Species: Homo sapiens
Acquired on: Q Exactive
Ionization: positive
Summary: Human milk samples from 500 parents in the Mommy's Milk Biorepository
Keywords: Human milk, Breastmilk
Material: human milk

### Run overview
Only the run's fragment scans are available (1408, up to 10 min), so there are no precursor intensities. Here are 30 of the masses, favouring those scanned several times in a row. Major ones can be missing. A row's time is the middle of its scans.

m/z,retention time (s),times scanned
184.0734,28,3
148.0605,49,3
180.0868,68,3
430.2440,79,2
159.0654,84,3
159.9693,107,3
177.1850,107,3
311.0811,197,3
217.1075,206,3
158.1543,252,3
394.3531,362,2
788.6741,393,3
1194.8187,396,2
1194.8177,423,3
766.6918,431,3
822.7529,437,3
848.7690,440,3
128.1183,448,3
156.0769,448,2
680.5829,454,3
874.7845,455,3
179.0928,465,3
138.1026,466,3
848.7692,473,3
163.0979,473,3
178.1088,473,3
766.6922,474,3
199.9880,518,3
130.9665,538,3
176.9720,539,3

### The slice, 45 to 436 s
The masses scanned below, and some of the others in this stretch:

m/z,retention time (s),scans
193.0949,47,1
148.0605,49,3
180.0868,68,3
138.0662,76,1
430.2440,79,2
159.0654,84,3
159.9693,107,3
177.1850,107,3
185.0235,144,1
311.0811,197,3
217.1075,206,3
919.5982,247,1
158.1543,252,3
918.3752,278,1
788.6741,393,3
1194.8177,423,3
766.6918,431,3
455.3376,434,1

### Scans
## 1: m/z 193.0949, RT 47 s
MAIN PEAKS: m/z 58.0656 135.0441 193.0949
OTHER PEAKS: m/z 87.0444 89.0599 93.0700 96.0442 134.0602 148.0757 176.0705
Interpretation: The ion is C8H14N2NaO2+. This ion alone may not settle the call.

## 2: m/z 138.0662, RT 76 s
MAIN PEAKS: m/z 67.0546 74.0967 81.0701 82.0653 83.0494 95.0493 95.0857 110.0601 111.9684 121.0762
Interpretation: Tentative composition C6H8N3O+.

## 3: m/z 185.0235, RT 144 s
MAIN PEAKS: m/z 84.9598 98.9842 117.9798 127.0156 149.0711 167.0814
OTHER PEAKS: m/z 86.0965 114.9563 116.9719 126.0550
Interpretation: Not annotated.

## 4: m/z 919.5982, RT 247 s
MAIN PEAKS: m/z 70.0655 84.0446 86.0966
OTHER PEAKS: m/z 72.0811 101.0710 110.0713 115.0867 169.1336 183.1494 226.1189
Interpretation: Low-mass fragments fit 169.1336 C9H17N2O+, 115.0867 C5H11N2O+, 110.0713 C5H8N3+, 101.0710 C4H9N2O+, 86.0966 C5H12N+, 84.0446 C4H6NO+, 72.0811 C4H10N+, 70.0655 C4H8N+. Possible markers: 86.0966 (leucine or isoleucine immonium), 84.0446 (glutamate or glutamine fragment), 70.0655 (proline immonium).

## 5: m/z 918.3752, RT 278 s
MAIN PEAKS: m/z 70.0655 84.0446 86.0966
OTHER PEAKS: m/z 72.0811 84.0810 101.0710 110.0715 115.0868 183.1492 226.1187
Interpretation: Low-mass fragments fit 115.0868 C5H11N2O+, 110.0715 C5H8N3+, 101.0710 C4H9N2O+, 86.0966 C5H12N+, 84.0810 C5H10N+, 84.0446 C4H6NO+, 72.0811 C4H10N+, 70.0655 C4H8N+. Possible markers: 86.0966 (leucine or isoleucine immonium), 84.0446 (glutamate or glutamine fragment), 70.0655 (proline immonium).

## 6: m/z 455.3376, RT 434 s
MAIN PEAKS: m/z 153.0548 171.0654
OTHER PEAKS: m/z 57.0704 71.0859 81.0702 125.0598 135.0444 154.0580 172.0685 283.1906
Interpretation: Tentative composition C26H47O6+. This ion alone may not settle the call.
Annotated peaks: 171.0654: C8H11O4+ | 153.0548: C8H9O3+ | 125.0598: C7H9O2+

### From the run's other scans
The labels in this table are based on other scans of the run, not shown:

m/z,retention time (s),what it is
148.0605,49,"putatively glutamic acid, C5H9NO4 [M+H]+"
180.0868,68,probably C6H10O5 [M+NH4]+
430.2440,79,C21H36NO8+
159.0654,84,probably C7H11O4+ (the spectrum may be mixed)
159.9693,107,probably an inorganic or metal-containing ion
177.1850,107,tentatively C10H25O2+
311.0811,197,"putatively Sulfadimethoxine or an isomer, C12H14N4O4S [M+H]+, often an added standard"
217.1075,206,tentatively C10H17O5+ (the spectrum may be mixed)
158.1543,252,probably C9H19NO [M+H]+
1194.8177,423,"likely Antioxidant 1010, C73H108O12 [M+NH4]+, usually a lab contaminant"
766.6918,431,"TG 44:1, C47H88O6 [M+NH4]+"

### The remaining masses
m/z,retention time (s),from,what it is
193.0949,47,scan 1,probably C8H14N2NaO2+
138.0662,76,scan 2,tentatively C6H8N3O+
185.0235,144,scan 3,unlabelled
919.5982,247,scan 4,unlabelled
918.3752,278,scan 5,unlabelled
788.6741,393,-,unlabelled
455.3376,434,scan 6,tentatively C26H47O6+